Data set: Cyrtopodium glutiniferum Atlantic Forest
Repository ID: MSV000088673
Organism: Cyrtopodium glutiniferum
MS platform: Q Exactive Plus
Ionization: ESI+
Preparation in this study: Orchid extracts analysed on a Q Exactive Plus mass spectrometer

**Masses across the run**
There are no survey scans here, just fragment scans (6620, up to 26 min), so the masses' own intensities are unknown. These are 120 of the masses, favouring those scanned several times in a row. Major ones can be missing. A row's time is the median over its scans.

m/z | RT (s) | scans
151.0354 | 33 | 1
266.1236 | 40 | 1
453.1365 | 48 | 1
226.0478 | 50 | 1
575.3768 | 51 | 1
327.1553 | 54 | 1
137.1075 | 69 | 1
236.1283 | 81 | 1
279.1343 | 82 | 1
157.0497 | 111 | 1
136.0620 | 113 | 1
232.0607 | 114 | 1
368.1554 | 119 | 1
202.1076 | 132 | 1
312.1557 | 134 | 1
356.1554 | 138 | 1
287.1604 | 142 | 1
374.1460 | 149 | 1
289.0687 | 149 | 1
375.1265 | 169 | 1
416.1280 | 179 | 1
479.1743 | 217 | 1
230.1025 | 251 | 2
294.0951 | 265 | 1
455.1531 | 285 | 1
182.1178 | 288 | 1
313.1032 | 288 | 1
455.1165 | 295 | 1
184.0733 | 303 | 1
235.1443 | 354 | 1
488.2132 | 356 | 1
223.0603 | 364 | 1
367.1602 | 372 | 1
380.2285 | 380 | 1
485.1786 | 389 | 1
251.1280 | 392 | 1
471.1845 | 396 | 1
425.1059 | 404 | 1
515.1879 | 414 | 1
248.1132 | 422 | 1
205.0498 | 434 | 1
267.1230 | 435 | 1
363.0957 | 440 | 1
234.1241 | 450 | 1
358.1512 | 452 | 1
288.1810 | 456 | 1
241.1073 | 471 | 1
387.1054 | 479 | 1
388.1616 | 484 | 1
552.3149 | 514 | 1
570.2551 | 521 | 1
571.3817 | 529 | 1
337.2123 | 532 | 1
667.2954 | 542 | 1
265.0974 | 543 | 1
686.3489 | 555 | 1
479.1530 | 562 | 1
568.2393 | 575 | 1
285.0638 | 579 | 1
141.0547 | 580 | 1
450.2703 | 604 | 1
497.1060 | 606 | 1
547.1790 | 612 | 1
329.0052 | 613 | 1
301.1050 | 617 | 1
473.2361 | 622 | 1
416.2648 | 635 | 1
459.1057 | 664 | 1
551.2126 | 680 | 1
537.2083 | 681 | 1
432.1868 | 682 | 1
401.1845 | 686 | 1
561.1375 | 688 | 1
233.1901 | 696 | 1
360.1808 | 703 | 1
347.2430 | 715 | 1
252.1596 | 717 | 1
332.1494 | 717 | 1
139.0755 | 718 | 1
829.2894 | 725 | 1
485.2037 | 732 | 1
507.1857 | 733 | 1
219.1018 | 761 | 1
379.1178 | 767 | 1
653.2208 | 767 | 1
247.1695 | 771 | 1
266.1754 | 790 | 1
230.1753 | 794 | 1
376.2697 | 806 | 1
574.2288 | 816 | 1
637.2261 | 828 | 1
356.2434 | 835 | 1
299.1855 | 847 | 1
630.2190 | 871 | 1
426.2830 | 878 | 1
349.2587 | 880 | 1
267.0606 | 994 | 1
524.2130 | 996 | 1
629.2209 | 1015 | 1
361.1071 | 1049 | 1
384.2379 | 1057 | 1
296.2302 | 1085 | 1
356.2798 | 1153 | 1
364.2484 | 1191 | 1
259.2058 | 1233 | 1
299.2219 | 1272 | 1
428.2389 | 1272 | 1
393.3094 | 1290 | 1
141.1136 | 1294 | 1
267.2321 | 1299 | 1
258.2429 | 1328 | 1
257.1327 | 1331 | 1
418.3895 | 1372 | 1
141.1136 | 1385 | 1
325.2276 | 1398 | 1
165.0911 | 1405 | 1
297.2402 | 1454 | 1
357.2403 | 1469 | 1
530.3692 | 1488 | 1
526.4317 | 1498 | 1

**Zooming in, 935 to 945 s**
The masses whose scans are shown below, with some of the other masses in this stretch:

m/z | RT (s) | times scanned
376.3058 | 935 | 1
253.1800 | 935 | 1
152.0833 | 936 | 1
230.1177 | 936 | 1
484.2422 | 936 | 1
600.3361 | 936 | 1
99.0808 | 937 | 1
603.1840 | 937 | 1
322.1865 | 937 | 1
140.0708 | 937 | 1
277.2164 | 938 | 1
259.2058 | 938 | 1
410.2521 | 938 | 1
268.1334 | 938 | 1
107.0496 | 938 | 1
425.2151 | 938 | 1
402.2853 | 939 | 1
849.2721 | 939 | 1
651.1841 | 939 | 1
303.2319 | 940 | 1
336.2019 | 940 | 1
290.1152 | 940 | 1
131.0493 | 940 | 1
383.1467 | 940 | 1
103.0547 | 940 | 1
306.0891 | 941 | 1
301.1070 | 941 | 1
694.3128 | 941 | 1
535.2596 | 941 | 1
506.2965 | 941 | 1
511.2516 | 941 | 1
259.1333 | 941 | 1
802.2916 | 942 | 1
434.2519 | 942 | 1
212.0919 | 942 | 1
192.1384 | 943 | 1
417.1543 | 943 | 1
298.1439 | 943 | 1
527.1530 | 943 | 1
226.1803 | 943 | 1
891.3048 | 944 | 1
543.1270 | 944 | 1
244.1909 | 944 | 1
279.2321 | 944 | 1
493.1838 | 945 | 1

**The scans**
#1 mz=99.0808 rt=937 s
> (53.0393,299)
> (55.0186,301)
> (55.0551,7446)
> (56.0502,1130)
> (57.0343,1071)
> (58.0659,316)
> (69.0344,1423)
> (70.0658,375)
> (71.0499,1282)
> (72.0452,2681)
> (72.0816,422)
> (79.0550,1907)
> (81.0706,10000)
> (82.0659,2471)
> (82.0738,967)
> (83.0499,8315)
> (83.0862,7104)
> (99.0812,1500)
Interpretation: Likely formula C6H10O ([M+H]+, ion C6H11O+).
Fragment ions:
m/z 55.0551 C4H7+ (C2H4O lost)
m/z 57.0343 C3H5O+ (C3H6 lost)
m/z 69.0344 C4H5O+ (C2H6 lost)
m/z 71.0499 C4H7O+ (C2H4 lost)
m/z 81.0706 C6H9+ (H2O lost)
m/z 83.0499 C5H7O+ (CH4 lost)
m/z 99.0812 C6H11O+ (precursor)

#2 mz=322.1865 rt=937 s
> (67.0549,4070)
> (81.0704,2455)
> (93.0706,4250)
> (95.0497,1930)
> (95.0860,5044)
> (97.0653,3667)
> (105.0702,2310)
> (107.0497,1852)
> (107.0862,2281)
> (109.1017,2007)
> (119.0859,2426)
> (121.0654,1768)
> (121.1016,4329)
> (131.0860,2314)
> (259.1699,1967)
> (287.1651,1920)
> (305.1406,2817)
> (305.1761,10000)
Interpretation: Small ions: 121.1016 C9H13+, 121.0654 C8H9O+, 119.0859 C9H11+, 109.1017 C8H13+, 107.0862 C8H11+, 107.0497 C7H7O+, 105.0702 C8H9+, 97.0653 C6H9O+, 95.0860 C7H11+, 95.0497 C6H7O+, 93.0706 C7H9+, 81.0704 C6H9+, 67.0549 C5H7+.

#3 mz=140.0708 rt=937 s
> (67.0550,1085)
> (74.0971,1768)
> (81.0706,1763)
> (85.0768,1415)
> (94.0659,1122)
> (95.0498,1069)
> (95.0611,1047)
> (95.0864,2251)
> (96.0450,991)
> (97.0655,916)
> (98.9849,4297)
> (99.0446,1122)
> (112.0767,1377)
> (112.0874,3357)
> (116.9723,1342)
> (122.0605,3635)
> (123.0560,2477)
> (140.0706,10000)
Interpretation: The ion is C7H10NO2+.

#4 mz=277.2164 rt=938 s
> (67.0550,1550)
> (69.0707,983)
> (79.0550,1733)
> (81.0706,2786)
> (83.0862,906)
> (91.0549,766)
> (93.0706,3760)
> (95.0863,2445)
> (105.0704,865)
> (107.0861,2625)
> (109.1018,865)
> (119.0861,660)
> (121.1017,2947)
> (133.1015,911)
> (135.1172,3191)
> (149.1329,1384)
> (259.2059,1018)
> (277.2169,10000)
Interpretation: The ion is C18H29O2+.
Fragment ions:
m/z 67.0550 C5H7+
m/z 69.0707 C5H9+
m/z 79.0550 C6H7+
m/z 81.0706 C6H9+
m/z 83.0862 C6H11+
m/z 91.0549 C7H7+
m/z 93.0706 C7H9+
m/z 95.0863 C7H11+
m/z 105.0704 C8H9+
m/z 107.0861 C8H11+
m/z 109.1018 C8H13+
m/z 119.0861 C9H11+
m/z 121.1017 C9H13+
m/z 133.1015 C10H13+
m/z 135.1172 C10H15+
m/z 149.1329 C11H17+
m/z 259.2059 C18H27O+ (H2O lost)
m/z 277.2169 C18H29O2+ (precursor)

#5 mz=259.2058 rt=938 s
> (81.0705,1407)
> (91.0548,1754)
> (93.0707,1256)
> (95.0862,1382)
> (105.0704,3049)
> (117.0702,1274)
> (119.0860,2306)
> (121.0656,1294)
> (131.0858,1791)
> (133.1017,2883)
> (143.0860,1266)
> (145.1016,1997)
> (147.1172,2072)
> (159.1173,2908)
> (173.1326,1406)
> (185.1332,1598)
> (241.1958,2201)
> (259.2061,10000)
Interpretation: The ion is C18H27O+.
Fragment ions:
m/z 81.0705 C6H9+
m/z 91.0548 C7H7+
m/z 93.0707 C7H9+
m/z 95.0862 C7H11+
m/z 105.0704 C8H9+
m/z 117.0702 C9H9+
m/z 119.0860 C9H11+
m/z 121.0656 C8H9O+
m/z 131.0858 C10H11+
m/z 133.1017 C10H13+
m/z 143.0860 C11H11+
m/z 145.1016 C11H13+
m/z 147.1172 C11H15+
m/z 159.1173 C12H15+
m/z 173.1326 C13H17+ (C5H10O lost)
m/z 185.1332 C14H17+ (C4H10O lost)
m/z 241.1958 C18H25+ (H2O lost)
m/z 259.2061 C18H27O+ (precursor)

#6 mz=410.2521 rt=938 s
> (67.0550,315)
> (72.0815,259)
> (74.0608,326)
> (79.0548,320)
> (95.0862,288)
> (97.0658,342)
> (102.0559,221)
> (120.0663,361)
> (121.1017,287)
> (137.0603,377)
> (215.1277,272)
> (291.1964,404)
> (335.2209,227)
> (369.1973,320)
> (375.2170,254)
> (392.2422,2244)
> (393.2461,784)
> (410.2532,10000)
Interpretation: Losses from the precursor: H2O to 392.2422, H2O + NH3 to 375.2170, C2H5NO2 to 335.2209. Small ions: 137.0603 C8H9O2+, 121.1017 C9H13+, 120.0663 C4H10NO3+, 102.0559 C4H8NO2+, 95.0862 C7H11+, 79.0548 C6H7+, 74.0608 C3H8NO+, 72.0815 C4H10N+, 67.0550 C5H7+.

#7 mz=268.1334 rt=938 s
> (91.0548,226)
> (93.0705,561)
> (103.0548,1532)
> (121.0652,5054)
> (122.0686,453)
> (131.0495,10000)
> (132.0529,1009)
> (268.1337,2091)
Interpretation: The ion is C17H18NO2+. Likely class: Cinnamic acids and derivatives.
Fragment ions:
m/z 93.0705 C7H9+
m/z 103.0548 C8H7+
m/z 121.0652 C8H9O+
m/z 131.0495 C9H7O+
m/z 268.1337 C17H18NO2+ (precursor)

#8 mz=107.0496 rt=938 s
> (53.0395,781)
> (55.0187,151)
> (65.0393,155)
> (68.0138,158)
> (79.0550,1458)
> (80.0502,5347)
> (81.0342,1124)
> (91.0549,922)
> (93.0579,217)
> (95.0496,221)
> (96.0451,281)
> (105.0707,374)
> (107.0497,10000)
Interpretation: The ion is C7H7O+.

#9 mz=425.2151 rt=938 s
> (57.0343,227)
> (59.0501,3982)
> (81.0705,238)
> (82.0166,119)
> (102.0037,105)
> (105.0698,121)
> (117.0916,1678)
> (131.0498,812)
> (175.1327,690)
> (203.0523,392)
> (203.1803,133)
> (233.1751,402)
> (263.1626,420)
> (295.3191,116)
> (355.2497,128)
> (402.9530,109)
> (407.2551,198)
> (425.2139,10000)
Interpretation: Best ion formula, uncertain: C20H34NaO8+. This spectrum alone may not be enough to confirm it.
Fragment ions:
m/z 57.0343 C3H5O+
m/z 59.0501 C3H7O+
m/z 81.0705 C6H9+
m/z 117.0916 C6H13O2+
m/z 131.0498 C9H7O+
m/z 175.1327 C9H19O3+
m/z 233.1751 C12H25O4+
m/z 263.1626 C14H24NaO3+
m/z 425.2139 C20H34NaO8+ (precursor)

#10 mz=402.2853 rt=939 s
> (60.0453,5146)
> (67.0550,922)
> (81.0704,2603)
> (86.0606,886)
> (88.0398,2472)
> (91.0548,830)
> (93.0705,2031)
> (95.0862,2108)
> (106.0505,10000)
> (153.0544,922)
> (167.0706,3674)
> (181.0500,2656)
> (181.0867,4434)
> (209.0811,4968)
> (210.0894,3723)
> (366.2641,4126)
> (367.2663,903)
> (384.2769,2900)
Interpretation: Likely formula C21H39NO6 ([M+H]+, ion C21H40NO6+).
Fragment ions:
m/z 60.0453 C2H6NO+
m/z 67.0550 C5H7+
m/z 81.0704 C6H9+
m/z 86.0606 C4H8NO+
m/z 88.0398 C3H6NO2+
m/z 91.0548 C7H7+
m/z 93.0705 C7H9+
m/z 95.0862 C7H11+
m/z 106.0505 C3H8NO3+
m/z 153.0544 C8H9O3+
m/z 167.0706 C9H11O3+
m/z 181.0500 C9H9O4+
m/z 181.0867 C10H13O3+
m/z 209.0811 C11H13O4+
m/z 210.0894 C11H14O4+•
m/z 384.2769 C21H38NO5+ (H2O lost)

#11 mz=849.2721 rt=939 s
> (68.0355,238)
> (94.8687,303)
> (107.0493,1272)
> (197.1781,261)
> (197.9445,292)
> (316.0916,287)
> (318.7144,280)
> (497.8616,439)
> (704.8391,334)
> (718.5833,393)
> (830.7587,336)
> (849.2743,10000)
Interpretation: Best ion formula, uncertain: C42H50KO16+. Another ion of the same compound would help confirm this.

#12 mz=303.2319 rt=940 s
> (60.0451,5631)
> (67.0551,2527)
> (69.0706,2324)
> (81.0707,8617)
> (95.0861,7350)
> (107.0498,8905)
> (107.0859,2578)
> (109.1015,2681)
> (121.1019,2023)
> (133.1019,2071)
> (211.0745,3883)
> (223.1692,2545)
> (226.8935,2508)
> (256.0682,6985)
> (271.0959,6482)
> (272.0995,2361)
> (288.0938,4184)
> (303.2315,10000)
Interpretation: The ion is C20H31O2+.
Fragment ions:
m/z 67.0551 C5H7+
m/z 69.0706 C5H9+
m/z 81.0707 C6H9+
m/z 95.0861 C7H11+
m/z 107.0498 C7H7O+
m/z 107.0859 C8H11+
m/z 109.1015 C8H13+
m/z 121.1019 C9H13+
m/z 133.1019 C10H13+
m/z 303.2315 C20H31O2+ (precursor)

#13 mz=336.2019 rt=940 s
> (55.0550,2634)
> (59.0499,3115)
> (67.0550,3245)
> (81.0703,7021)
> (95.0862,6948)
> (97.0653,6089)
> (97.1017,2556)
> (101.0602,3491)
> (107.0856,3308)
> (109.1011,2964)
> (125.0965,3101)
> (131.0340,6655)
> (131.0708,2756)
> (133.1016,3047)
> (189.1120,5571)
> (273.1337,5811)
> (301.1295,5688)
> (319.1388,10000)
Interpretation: Best ion formula, uncertain: C15H30NO7+. This spectrum alone may not be enough to confirm it.
Fragment ions:
m/z 55.0550 C4H7+
m/z 59.0499 C3H7O+
m/z 67.0550 C5H7+
m/z 81.0703 C6H9+
m/z 95.0862 C7H11+
m/z 97.0653 C6H9O+
m/z 97.1017 C7H13+
m/z 101.0602 C5H9O2+
m/z 107.0856 C8H11+
m/z 109.1011 C8H13+
m/z 125.0965 C8H13O+
m/z 131.0340 C5H7O4+
m/z 131.0708 C6H11O3+
m/z 133.1016 C10H13+
m/z 189.1120 C9H17O4+
m/z 273.1337 C13H21O6+

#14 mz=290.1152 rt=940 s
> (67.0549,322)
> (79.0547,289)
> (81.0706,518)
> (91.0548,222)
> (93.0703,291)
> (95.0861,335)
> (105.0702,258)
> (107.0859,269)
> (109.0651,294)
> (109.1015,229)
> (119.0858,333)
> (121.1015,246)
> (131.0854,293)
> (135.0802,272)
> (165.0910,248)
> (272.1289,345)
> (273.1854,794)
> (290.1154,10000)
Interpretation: The ion is C17H17NNaO2+. Likely class: Cinnamic acids and derivatives. Another ion of the same compound would help confirm this.
Fragment ions:
m/z 67.0549 C5H7+
m/z 79.0547 C6H7+
m/z 81.0706 C6H9+
m/z 91.0548 C7H7+
m/z 93.0703 C7H9+
m/z 95.0861 C7H11+
m/z 105.0702 C8H9+
m/z 107.0859 C8H11+
m/z 109.0651 C7H9O+
m/z 109.1015 C8H13+
m/z 119.0858 C9H11+
m/z 121.1015 C9H13+
m/z 131.0854 C10H11+
m/z 135.0802 C9H11O+
m/z 165.0910 C10H13O2+
m/z 290.1154 C17H17NNaO2+ (precursor)

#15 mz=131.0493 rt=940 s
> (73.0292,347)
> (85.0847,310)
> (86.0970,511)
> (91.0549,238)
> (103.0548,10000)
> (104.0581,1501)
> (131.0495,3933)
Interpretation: The ion is C9H7O+. This scan alone may not settle the call.
Fragment ions:
m/z 103.0548 C8H7+ (CO lost)
m/z 131.0495 C9H7O+ (precursor)

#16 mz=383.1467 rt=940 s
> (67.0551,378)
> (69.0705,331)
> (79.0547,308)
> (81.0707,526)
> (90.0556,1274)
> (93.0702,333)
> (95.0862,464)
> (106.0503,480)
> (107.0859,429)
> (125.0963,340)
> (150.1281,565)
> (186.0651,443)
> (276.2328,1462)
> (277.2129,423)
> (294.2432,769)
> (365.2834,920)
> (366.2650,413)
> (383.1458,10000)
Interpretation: Likely formula C20H24O6 ([M+Na]+, ion C20H24NaO6+).

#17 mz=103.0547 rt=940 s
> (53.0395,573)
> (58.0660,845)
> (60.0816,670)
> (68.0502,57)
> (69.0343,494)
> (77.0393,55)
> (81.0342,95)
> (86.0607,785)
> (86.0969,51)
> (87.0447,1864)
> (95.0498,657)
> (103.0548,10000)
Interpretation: The ion is C8H7+. May be an in-source fragment.

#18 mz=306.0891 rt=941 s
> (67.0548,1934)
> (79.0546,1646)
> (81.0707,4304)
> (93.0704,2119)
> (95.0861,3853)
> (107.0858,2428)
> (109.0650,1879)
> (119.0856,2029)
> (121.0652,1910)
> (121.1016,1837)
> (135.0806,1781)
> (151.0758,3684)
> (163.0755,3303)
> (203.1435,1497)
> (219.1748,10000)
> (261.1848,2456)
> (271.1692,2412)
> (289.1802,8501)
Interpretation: Likely formula C17H17NO2 ([M+K]+, ion C17H17KNO2+). Another ion of the same compound would help confirm this.
Fragment ions:
m/z 67.0548 C5H7+
m/z 79.0546 C6H7+
m/z 81.0707 C6H9+
m/z 93.0704 C7H9+
m/z 95.0861 C7H11+
m/z 107.0858 C8H11+
m/z 109.0650 C7H9O+
m/z 119.0856 C9H11+
m/z 121.0652 C8H9O+
m/z 121.1016 C9H13+
m/z 135.0806 C9H11O+
m/z 151.0758 C9H11O2+
m/z 163.0755 C10H11O2+

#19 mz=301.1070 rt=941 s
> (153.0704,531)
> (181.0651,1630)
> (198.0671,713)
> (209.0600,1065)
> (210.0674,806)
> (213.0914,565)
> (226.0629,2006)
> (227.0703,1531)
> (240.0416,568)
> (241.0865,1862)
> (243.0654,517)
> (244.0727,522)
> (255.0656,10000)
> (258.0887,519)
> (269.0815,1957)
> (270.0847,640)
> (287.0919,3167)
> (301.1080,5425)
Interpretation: The ion is C17H17O5+.
Fragment ions:
m/z 153.0704 C12H9+
m/z 181.0651 C13H9O+
m/z 209.0600 C14H9O2+ (C3H8O3 lost)
m/z 213.0914 C14H13O2+ (C3H4O3 lost)
m/z 226.0629 C14H10O3+•
m/z 227.0703 C14H11O3+ (C3H6O2 lost)
m/z 241.0865 C15H13O3+ (C2H4O2 lost)
m/z 243.0654 C14H11O4+ (C3H6O lost)
m/z 255.0656 C15H11O4+ (C2H6O lost)
m/z 269.0815 C16H13O4+ (CH4O lost)
m/z 287.0919 C16H15O5+ (CH2 lost)
m/z 301.1080 C17H17O5+ (precursor)

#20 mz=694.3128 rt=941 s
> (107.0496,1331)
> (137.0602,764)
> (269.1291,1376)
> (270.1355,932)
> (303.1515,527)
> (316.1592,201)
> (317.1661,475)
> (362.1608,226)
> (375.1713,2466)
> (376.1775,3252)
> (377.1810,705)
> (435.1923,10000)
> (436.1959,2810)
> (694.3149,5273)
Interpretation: Small ions: 137.0602 C8H9O2+, 107.0496 C7H7O+. Tentative formulas, best first: C40H44N3O8+ 0.17.

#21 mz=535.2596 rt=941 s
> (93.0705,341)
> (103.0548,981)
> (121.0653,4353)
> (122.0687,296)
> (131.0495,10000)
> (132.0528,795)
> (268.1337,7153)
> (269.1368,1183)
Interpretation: Elutes with scan 18, and the two masses fit one molecule, C17H17NO2, as [M+K]+ there and [2M+H]+ here. The ion is then C34H35N2O4+.
Fragment ions:
m/z 103.0548 C8H7+
m/z 121.0653 C8H9O+
m/z 131.0495 C9H7O+
m/z 268.1337 C17H18NO2+

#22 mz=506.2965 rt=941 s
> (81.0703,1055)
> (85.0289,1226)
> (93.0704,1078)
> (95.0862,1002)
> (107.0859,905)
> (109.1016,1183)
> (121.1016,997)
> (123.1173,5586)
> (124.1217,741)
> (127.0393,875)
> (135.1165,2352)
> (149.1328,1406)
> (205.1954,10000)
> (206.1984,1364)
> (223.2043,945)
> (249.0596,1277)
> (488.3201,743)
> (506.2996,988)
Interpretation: Likely formula C24H40O10 ([M+NH4]+, ion C24H44NO10+).
Fragment ions:
m/z 81.0703 C6H9+
m/z 85.0289 C4H5O2+
m/z 93.0704 C7H9+
m/z 95.0862 C7H11+
m/z 107.0859 C8H11+
m/z 109.1016 C8H13+
m/z 121.1016 C9H13+
m/z 123.1173 C9H15+
m/z 127.0393 C6H7O3+
m/z 135.1165 C10H15+
m/z 149.1328 C11H17+
m/z 205.1954 C15H25+
m/z 506.2996 C24H44NO10+ (precursor)

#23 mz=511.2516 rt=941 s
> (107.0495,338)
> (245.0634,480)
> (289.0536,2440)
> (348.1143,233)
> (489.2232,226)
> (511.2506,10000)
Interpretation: Elutes with scan 22, and the two masses fit one molecule, C24H40O10, as [M+NH4]+ there and [M+Na]+ here. So this ion is probably C24H40NaO10+.
Fragment ions:
m/z 107.0495 C7H7O+
m/z 245.0634 C8H14NaO7+
m/z 289.0536 C9H14NaO9+
m/z 511.2506 C24H40NaO10+ (precursor)

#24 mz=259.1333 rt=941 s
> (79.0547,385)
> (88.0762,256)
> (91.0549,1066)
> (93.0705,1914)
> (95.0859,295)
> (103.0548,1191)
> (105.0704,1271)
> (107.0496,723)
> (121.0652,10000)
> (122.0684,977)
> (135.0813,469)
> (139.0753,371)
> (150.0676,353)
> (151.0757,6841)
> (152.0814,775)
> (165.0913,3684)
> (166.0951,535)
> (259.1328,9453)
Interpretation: The ion is C16H19O3+. Likely class: Stilbenes.
Fragment ions:
m/z 91.0549 C7H7+
m/z 93.0705 C7H9+
m/z 103.0548 C8H7+
m/z 105.0704 C8H9+
m/z 107.0496 C7H7O+
m/z 121.0652 C8H9O+
m/z 135.0813 C9H11O+
m/z 151.0757 C9H11O2+
m/z 165.0913 C10H13O2+ (C6H6O lost)
m/z 259.1328 C16H19O3+ (precursor)

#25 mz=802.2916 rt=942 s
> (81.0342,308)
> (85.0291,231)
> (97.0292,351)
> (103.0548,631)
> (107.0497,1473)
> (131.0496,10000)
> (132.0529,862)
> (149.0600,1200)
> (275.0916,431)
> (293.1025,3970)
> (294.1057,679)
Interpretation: Likely formula C39H44O17 ([M+NH4]+, ion C39H48NO17+). Likely class: Organooxygen compounds.
Fragment ions:
m/z 103.0548 C8H7+
m/z 107.0497 C7H7O+
m/z 131.0496 C9H7O+
m/z 149.0600 C9H9O2+
m/z 275.0916 C15H15O5+
m/z 293.1025 C15H17O6+

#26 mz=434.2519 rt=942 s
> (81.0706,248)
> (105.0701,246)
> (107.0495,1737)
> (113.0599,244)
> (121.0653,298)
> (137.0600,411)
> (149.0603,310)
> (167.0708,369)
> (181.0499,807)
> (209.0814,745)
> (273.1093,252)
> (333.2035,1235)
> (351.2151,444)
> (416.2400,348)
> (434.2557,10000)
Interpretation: Best ion formula, uncertain: C22H37NNaO6+.
Fragment ions:
m/z 81.0706 C6H9+
m/z 105.0701 C8H9+
m/z 107.0495 C7H7O+
m/z 113.0599 C6H9O2+
m/z 121.0653 C8H9O+
m/z 137.0600 C8H9O2+
m/z 149.0603 C9H9O2+
m/z 167.0708 C9H11O3+
m/z 181.0499 C9H9O4+
m/z 209.0814 C11H13O4+
m/z 351.2151 C18H32NaO5+ (C4H5NO lost)
m/z 434.2557 C22H37NNaO6+ (precursor)

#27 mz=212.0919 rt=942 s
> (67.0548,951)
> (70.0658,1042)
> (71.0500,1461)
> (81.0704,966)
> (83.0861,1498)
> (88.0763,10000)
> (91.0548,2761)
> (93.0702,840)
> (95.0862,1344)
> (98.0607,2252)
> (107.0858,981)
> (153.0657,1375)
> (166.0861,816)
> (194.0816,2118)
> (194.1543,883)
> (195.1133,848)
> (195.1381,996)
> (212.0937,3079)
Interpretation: The ion is C10H14NO4+.
Fragment ions:
m/z 67.0548 C5H7+
m/z 70.0658 C4H8N+
m/z 71.0500 C4H7O+
m/z 81.0704 C6H9+
m/z 83.0861 C6H11+
m/z 88.0763 C4H10NO+
m/z 91.0548 C7H7+
m/z 93.0702 C7H9+
m/z 95.0862 C7H11+
m/z 98.0607 C5H8NO+
m/z 107.0858 C8H11+
m/z 166.0861 C9H12NO2+ (CH2O2 lost)
m/z 194.0816 C10H12NO3+ (H2O lost)
m/z 212.0937 C10H14NO4+ (precursor)

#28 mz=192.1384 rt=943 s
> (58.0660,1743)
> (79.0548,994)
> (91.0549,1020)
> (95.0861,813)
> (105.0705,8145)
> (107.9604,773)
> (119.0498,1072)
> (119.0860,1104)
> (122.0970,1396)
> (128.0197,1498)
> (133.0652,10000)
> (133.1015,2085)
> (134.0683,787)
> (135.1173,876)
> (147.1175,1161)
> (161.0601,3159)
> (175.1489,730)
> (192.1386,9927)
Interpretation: The ion is C12H18NO+.
Fragment ions:
m/z 58.0660 C3H8N+
m/z 79.0548 C6H7+
m/z 91.0549 C7H7+
m/z 95.0861 C7H11+ (C5H7NO lost)
m/z 105.0705 C8H9+ (C4H9NO lost)
m/z 119.0498 C8H7O+ (C4H11N lost)
m/z 119.0860 C9H11+ (C3H7NO lost)
m/z 122.0970 C8H12N+ (C4H6O lost)
m/z 133.0652 C9H9O+ (C3H9N lost)
m/z 133.1015 C10H13+ (C2H5NO lost)
m/z 135.1173 C10H15+ (C2H3NO lost)
m/z 147.1175 C11H15+ (CH3NO lost)
m/z 192.1386 C12H18NO+ (precursor)

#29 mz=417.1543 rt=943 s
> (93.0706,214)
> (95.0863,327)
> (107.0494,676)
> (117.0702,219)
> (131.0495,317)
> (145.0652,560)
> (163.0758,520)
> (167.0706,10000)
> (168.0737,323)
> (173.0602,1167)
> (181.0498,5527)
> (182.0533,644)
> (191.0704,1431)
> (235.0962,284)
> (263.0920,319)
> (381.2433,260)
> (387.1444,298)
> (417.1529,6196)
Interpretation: Small ions: 145.0652 C10H9O+, 107.0494 C7H7O+. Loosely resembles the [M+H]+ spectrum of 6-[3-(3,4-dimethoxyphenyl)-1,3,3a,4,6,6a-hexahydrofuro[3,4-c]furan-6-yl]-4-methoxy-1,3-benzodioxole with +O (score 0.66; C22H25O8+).

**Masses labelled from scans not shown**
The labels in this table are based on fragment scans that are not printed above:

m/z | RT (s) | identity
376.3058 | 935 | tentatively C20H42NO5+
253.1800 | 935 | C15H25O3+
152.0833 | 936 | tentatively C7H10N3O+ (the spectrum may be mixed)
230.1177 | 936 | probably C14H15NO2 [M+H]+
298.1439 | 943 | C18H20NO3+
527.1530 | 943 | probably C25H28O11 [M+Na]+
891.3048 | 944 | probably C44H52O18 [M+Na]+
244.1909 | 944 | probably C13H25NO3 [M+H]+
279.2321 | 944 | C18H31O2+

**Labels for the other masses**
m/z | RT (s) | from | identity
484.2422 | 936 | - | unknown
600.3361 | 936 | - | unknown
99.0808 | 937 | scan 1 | probably C6H10O [M+H]+
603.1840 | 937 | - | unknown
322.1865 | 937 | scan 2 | unknown
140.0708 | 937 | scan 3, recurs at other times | probably C7H10NO2+ (perhaps background, or a peak's tail)
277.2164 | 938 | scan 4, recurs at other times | C18H29O2+ (perhaps background, or a peak's tail)
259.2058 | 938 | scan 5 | C18H27O+
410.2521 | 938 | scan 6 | unknown
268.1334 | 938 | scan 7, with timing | probably [M+H]+ of the molecule that gives 306.0891 (C17H17NO2)
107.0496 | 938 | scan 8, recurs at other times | probably C7H7O+ (perhaps background, or a peak's tail)
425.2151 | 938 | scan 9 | tentatively C20H34NaO8+
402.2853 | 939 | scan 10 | probably C21H39NO6 [M+H]+
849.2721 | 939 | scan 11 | tentatively C42H50KO16+
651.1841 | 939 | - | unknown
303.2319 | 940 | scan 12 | C20H31O2+
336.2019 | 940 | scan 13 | tentatively C15H30NO7+
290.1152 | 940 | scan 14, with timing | probably [M+Na]+ of the molecule that gives 306.0891 (C17H17NO2)
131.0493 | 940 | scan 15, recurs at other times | probably C9H7O+ (perhaps background, or a peak's tail)
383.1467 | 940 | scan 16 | probably C20H24O6 [M+Na]+
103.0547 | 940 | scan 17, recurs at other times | probably C8H7+ (perhaps background, or a peak's tail)
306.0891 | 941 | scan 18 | probably C17H17NO2 [M+K]+
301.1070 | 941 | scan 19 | C17H17O5+
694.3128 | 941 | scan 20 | unknown
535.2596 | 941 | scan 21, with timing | probably [2M+H]+ of the molecule that gives 306.0891 (C17H17NO2)
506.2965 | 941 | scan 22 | probably C24H40O10 [M+NH4]+
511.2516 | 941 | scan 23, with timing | probably [M+Na]+ of the molecule that gives 506.2965 (C24H40O10)
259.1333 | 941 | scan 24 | C16H19O3+
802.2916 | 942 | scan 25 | probably C39H44O17 [M+NH4]+
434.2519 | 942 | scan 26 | tentatively C22H37NNaO6+
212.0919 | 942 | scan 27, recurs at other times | C10H14NO4+ (perhaps background, or a peak's tail)
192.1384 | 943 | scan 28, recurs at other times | C12H18NO+ (perhaps background, or a peak's tail)
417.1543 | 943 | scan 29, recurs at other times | unknown (perhaps background, or a peak's tail)
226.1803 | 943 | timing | probably [M+H-H2O]+ of the molecule that gives 244.1909 (C13H25NO3)
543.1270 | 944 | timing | probably [M+K]+ of the molecule that gives 527.1530 (C25H28O11)
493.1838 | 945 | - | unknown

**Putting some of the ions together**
- At 941 s, 4 masses probably come from one molecule, C17H17NO2: 306.0891 [M+K]+, 268.1334 [M+H]+, 290.1152 [M+Na]+ and 535.2596 [2M+H]+.
- At 941 s, 2 masses probably come from one molecule, C24H40O10: 506.2965 [M+NH4]+ and 511.2516 [M+Na]+.
- At 943 s, 2 masses probably come from one molecule, C25H28O11: 527.1530 [M+Na]+ and 543.1270 [M+K]+.
- At 944 s, 2 masses probably come from one molecule, C13H25NO3: 244.1909 [M+H]+ and 226.1803 [M+H-H2O]+.